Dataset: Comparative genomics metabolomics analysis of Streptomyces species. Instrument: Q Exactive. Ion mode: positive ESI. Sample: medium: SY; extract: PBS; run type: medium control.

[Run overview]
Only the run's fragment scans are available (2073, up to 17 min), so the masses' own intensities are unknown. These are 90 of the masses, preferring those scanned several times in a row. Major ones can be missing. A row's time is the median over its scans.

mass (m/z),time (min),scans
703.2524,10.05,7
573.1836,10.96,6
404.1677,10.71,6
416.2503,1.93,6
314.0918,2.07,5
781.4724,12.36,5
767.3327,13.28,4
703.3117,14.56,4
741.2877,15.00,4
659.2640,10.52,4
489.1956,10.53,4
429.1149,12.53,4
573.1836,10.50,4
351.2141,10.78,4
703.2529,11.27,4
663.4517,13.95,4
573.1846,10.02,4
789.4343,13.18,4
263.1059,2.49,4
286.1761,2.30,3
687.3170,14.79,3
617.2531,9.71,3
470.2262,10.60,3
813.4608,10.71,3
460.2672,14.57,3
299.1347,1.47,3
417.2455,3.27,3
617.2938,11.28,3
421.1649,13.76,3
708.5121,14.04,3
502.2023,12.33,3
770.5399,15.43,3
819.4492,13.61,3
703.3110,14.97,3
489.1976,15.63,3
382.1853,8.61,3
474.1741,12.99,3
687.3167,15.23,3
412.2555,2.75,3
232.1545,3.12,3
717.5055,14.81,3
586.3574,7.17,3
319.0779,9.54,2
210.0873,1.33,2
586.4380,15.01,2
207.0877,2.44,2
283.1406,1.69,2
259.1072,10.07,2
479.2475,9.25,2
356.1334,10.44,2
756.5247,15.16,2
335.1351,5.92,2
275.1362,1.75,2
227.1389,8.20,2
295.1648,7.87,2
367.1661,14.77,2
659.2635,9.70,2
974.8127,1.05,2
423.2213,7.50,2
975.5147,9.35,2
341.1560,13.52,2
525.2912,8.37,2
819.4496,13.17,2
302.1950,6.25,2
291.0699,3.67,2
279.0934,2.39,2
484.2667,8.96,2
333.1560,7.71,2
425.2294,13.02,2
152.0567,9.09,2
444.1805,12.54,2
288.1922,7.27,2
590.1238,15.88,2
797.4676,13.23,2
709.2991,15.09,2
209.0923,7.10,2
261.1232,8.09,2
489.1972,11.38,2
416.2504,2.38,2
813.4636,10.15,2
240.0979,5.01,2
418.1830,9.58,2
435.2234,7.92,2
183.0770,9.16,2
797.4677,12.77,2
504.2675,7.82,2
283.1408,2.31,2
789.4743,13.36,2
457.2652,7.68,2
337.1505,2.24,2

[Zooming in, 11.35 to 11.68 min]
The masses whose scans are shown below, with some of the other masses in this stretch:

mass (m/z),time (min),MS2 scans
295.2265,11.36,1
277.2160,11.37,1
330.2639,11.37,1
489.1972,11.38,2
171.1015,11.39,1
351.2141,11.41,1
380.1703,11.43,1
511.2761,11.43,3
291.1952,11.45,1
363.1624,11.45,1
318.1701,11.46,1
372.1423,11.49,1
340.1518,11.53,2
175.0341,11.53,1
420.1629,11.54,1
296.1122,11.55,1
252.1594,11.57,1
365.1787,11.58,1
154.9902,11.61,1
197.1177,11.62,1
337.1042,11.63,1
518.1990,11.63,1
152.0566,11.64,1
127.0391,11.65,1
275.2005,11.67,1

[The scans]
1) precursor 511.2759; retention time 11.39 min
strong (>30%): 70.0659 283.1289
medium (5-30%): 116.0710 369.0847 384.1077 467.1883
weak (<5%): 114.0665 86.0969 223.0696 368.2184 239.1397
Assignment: Likely formula C24H38N4O8 ([M+H]+, ion C24H39N4O8+). A better scan would help confirm this.
Peak assignments: 283.1289 C13H19N2O5+; 116.0710 C5H10NO2+; 114.0665 C4H8N3O+; 70.0659 C4H8N+

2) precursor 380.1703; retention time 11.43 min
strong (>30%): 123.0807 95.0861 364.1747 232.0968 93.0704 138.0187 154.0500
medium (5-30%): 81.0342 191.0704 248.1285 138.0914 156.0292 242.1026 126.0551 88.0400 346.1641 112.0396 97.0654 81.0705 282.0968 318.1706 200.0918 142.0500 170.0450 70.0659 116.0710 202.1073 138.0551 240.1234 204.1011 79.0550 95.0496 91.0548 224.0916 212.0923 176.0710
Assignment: Likely formula C19H25NO7 ([M+H]+, ion C19H26NO7+).
Peak assignments: 318.1706 C18H24NO4+ (loss of CH2O3); 282.0968 C13H16NO6+ (loss of C6H10O); 248.1285 C14H18NO3+; 242.1026 C11H16NO5+; 240.1234 C12H18NO4+; 232.0968 C13H14NO3+; 224.0916 C11H14NO4+; 212.0923 C10H14NO4+; 202.1073 C9H16NO4+; 200.0918 C9H14NO4+; 191.0704 C11H11O3+; 176.0710 C10H10NO2+; 170.0450 C7H8NO4+; 156.0292 C6H6NO4+; 154.0500 C7H8NO3+; 142.0500 C6H8NO3+; 138.0914 C8H12NO+; 138.0551 C7H8NO2+; 138.0187 C6H4NO3+; 126.0551 C6H8NO2+; 123.0807 C8H11O+; 116.0710 C5H10NO2+; 112.0396 C5H6NO2+; 97.0654 C6H9O+; 95.0861 C7H11+; 95.0496 C6H7O+; 93.0704 C7H9+; 91.0548 C7H7+; 88.0400 C3H6NO2+; 81.0705 C6H9+; 81.0342 C5H5O+; 79.0550 C6H7+; 70.0659 C4H8N+

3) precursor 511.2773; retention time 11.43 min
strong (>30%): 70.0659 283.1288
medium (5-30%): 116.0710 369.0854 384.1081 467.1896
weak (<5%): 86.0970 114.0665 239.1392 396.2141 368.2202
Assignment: Likely formula C24H38N4O8 ([M+H]+, ion C24H39N4O8+). A better scan would help confirm this.
Peak assignments: 283.1288 C13H19N2O5+; 116.0710 C5H10NO2+; 114.0665 C4H8N3O+; 86.0970 C5H12N+; 70.0659 C4H8N+

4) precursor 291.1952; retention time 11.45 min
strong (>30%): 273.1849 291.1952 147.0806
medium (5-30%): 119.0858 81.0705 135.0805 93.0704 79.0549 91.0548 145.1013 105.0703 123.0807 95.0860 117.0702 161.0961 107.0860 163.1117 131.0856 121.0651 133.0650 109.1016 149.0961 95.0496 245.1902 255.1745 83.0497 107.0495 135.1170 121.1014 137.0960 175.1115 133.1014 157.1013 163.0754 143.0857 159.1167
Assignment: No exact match. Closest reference: Prostaglandin A1, CCCCCC(O)C=CC1C=CC(=O)C1CCCCCCC(=O)O ([M+H-H2O]+ 319.2268), shifted by -28.0313 (-C2H4). Ion formula C18H27O3+. The scaffold is a hypothesis.
Peak assignments: 291.1952 precursor; 273.1849 C18H25O2+ (loss of H2O); 255.1745 C18H23O+ (loss of 2 H2O); 245.1902 C17H25O+ (loss of CH2O2); 175.1115 C12H15O+; 163.1117 C11H15O+; 161.0961 C11H13O+; 159.1167 C12H15+; 157.1013 C12H13+; 147.0806 C10H11O+; 145.1013 C11H13+; 143.0857 C11H11+; 135.0805 C9H11O+; 133.1014 C10H13+; 133.0650 C9H9O+; 131.0856 C10H11+; 123.0807 C8H11O+; 121.0651 C8H9O+; 119.0858 C9H11+; 117.0702 C9H9+; 109.1016 C8H13+; 107.0860 C8H11+; 107.0495 C7H7O+; 105.0703 C8H9+; 95.0860 C7H11+; 95.0496 C6H7O+; 93.0704 C7H9+; 91.0548 C7H7+; 81.0705 C6H9+; 79.0549 C6H7+

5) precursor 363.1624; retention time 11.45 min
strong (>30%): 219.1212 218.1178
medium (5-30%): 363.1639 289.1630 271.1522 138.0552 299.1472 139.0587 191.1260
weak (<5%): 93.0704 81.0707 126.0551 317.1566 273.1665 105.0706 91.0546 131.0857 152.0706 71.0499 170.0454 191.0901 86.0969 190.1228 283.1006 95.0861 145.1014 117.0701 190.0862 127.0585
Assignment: Precursor loses C2H2O3 to 289.1630. Fragments with one fitting formula: 138.0552 C7H8NO2+. Formula: undetermined. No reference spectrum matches.

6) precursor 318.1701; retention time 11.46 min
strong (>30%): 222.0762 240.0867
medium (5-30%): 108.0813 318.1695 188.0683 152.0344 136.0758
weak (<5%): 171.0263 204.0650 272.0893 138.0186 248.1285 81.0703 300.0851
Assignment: Composition C18H24NO4+; not identified further.
Peak assignments: 318.1695 precursor; 222.0762 C11H12NO4+ (loss of C7H12); 152.0344 C7H6NO3+; 136.0758 C8H10NO+; 108.0813 C7H10N+

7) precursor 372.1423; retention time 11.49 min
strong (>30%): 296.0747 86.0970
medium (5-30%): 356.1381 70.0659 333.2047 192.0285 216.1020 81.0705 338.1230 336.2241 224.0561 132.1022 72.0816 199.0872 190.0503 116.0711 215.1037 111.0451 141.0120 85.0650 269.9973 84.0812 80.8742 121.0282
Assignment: Fragments with one fitting formula: 132.1022 C6H14NO2+, 116.0711 C5H10NO2+, 86.0970 C5H12N+, 85.0650 C5H9O+, 84.0812 C5H10N+, 81.0705 C6H9+. Often a marker: 86.0970 (leucine or isoleucine immonium); isomers are possible. Formula: undetermined. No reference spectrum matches.

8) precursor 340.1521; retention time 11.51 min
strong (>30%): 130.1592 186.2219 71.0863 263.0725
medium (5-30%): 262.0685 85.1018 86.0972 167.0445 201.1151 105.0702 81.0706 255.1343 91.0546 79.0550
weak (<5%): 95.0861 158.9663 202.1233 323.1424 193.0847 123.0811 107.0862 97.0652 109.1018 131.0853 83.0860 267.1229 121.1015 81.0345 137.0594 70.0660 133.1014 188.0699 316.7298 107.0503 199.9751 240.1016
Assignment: Composition C18H23NNaO4+; not identified further. Another ion of the same compound would help confirm this.

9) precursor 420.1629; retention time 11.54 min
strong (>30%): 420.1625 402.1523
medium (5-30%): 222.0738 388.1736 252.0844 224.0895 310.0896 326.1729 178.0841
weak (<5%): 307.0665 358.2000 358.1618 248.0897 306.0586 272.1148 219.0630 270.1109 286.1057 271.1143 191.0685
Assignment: Likely formula C19H27NO8 ([M+Na]+, ion C19H27NNaO8+).
Peak assignments: 420.1625 precursor; 402.1523 C19H25NNaO7+ (loss of H2O); 358.1618 C18H25NNaO5+ (loss of CH2O3); 310.0896 C12H17NNaO7+; 306.0586 C12H13NNaO7+; 252.0844 C10H15NNaO5+; 248.0897 C11H15NNaO4+; 224.0895 C9H15NNaO4+; 222.0738 C9H13NNaO4+; 178.0841 C8H13NNaO2+

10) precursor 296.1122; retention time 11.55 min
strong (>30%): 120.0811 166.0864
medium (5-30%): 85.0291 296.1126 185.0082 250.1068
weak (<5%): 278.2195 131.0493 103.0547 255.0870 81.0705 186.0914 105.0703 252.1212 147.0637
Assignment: Likely formula C14H17NO6 ([M+H]+, ion C14H18NO6+).
Chance of each structure for C14H17NO6 [M+H]+: O=C(CCC(O)C(=O)O)NC(Cc1ccccc1)C(=O)O (in silico) (20%); 2-[[(1R)-1-carboxy-2-phenylethyl]amino]pentanedioic acid, O=C(O)CCC(NC(Cc1ccccc1)C(=O)O)C(=O)O (3%); other (77%)
Peak assignments: 296.1126 precursor; 185.0082 C7H5O6+; 166.0864 C9H12NO2+; 120.0811 C8H10N+; 85.0291 C4H5O2+

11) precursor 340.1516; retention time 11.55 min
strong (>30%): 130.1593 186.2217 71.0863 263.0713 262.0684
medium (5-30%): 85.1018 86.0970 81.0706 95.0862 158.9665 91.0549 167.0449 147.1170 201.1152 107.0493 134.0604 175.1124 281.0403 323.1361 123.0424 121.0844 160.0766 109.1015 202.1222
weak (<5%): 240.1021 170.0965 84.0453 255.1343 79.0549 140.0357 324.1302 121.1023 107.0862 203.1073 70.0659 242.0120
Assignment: Fragments with one fitting formula: 167.0449 C7H7N2O3+, 147.1170 C11H15+, 130.1593 C8H20N+, 109.1015 C8H13+, 107.0493 C7H7O+, 95.0862 C7H11+, 91.0549 C7H7+, 86.0970 C5H12N+, 85.1018 C6H13+, 81.0706 C6H9+, 71.0863 C5H11+. Formula: undetermined. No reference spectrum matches.

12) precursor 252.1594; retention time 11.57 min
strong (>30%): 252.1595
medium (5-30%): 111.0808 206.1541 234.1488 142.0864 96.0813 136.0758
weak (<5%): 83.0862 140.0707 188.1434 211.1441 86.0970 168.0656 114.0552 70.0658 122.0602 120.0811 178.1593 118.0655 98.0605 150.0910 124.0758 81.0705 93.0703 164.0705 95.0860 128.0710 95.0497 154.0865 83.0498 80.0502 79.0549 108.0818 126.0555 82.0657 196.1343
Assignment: Likely formula C14H21NO3 ([M+H]+, ion C14H22NO3+).
Peak assignments: 252.1595 precursor; 234.1488 C14H20NO2+ (loss of H2O); 206.1541 C13H20NO+ (loss of CH2O2); 188.1434 C13H18N+ (loss of CH2O2 + H2O); 178.1593 C12H20N+ (loss of C2H2O3); 168.0656 C8H10NO3+ (loss of C6H12); 150.0910 C9H12NO+; 142.0864 C7H12NO2+; 140.0707 C7H10NO2+; 136.0758 C8H10NO+; 124.0758 C7H10NO+; 122.0602 C7H8NO+; 120.0811 C8H10N+; 118.0655 C8H8N+; 114.0552 C5H8NO2+; 111.0808 C7H11O+; 98.0605 C5H8NO+; 96.0813 C6H10N+; 86.0970 C5H12N+; 83.0862 C6H11+; 81.0705 C6H9+; 70.0658 C4H8N+

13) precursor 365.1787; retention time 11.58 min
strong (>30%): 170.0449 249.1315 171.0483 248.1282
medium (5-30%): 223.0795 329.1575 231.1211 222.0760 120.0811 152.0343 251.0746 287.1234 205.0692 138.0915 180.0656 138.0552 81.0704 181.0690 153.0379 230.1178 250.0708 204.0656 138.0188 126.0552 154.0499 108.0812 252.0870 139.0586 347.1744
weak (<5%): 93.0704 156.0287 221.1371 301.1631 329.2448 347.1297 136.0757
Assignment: Composition C19H26NO6+; not identified further. What was isolated is the M+1 isotope of that ion.

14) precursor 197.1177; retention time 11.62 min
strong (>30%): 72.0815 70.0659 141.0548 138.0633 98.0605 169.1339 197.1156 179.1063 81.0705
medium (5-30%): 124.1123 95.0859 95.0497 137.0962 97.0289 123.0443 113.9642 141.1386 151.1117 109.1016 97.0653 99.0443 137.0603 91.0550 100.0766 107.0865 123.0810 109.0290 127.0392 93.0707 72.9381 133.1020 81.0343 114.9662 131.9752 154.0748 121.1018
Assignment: Precursor loses CH2O2 to 151.1117, C4H8 to 141.0548, C2H4O2 to 137.0962, CH2O2 + H2O to 133.1020. Fragments with one fitting formula: 151.1117 C10H15O+, 141.0548 C7H9O3+, 137.0962 C9H13O+, 137.0603 C8H9O2+, 133.1020 C10H13+, 127.0392 C6H7O3+, 124.1123 C8H14N+, 123.0810 C8H11O+, 123.0443 C7H7O2+, 121.1018 C9H13+, 109.1016 C8H13+, 109.0290 C6H5O2+, 99.0443 C5H7O2+, 97.0653 C6H9O+, 97.0289 C5H5O2+, 95.0859 C7H11+, 95.0497 C6H7O+, 91.0550 C7H7+, 81.0705 C6H9+, 72.0815 C4H10N+. Formula: undetermined. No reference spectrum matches.

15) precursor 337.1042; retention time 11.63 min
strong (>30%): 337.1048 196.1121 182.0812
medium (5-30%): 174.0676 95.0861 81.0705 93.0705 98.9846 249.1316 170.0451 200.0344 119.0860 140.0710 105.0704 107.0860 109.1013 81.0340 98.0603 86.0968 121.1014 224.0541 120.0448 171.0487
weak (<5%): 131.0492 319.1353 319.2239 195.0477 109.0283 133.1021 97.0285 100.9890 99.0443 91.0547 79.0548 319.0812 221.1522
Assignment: Fragments with one fitting formula: 170.0451 C7H8NO4+, 140.0710 C7H10NO2+, 121.1014 C9H13+, 119.0860 C9H11+, 109.1013 C8H13+, 109.0283 C6H5O2+, 107.0860 C8H11+, 105.0704 C8H9+, 99.0443 C5H7O2+, 98.0603 C5H8NO+, 97.0285 C5H5O2+, 95.0861 C7H11+, 93.0705 C7H9+, 91.0547 C7H7+, 86.0968 C5H12N+, 81.0705 C6H9+, 81.0340 C5H5O+, 79.0548 C6H7+. Formula candidates: C15H17N2O7+, score 0.10. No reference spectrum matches.

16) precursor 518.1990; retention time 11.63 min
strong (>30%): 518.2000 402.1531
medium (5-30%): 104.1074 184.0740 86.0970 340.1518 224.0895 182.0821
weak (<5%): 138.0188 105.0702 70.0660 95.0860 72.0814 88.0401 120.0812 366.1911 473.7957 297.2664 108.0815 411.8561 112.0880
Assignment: Fragments with one fitting formula: 120.0812 C8H10N+, 108.0815 C7H10N+, 105.0702 C8H9+, 104.1074 C5H14NO+, 95.0860 C7H11+, 88.0401 C3H6NO2+, 86.0970 C5H12N+, 72.0814 C4H10N+. Often a marker: 104.1074 (choline); isomers are possible. Formula candidates: C19H37NO13P+, score 0.17; C24H33NNaO10+, score 0.09. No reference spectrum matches.

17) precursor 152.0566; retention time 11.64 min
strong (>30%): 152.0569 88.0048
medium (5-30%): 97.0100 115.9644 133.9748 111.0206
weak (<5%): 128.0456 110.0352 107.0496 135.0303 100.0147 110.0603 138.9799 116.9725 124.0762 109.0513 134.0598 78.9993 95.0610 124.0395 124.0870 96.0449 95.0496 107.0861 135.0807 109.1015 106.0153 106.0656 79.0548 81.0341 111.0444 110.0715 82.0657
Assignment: Ion formula probably C5H6N5O+. The call may need more than this one scan.

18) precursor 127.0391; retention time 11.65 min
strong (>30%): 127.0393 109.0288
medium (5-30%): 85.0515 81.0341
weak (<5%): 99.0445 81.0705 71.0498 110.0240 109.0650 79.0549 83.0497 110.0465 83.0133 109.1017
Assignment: Composition C6H7O3+; not identified further.
Peak assignments: 127.0393 precursor; 109.0288 C6H5O2+ (loss of H2O); 99.0445 C5H7O2+ (loss of CO); 81.0341 C5H5O+ (loss of CH2O2); 71.0498 C4H7O+ (loss of C2O2)

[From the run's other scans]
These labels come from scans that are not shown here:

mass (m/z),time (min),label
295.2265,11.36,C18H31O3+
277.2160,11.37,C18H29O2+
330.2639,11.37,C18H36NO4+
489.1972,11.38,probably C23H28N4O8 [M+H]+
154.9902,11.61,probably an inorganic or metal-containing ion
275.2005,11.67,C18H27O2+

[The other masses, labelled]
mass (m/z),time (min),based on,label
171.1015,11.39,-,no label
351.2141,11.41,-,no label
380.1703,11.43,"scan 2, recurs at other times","probably C19H25NO7 [M+H]+ (perhaps background, or a peak's tail)"
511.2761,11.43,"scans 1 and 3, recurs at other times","probably C24H38N4O8 [M+H]+ (perhaps background, or a peak's tail)"
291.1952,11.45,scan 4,C18H27O3+
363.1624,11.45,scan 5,no label
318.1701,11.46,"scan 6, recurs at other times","C18H24NO4+ (perhaps background, or a peak's tail)"
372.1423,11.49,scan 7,no label
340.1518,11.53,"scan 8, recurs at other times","probably C18H23NNaO4+ (perhaps background, or a peak's tail)"
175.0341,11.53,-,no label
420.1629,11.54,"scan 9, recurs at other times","probably C19H27NO8 [M+Na]+ (perhaps background, or a peak's tail)"
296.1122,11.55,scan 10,probably C14H17NO6 [M+H]+
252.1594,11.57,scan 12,probably C14H21NO3 [M+H]+
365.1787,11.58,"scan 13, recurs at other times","perhaps an isotope peak of C19H26NO6+ (perhaps background, or a peak's tail)"
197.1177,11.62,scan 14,no label
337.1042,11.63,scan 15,no label
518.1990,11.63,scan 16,no label
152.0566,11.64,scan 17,tentatively C5H6N5O+
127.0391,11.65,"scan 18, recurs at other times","C6H7O3+ (perhaps background, or a peak's tail)"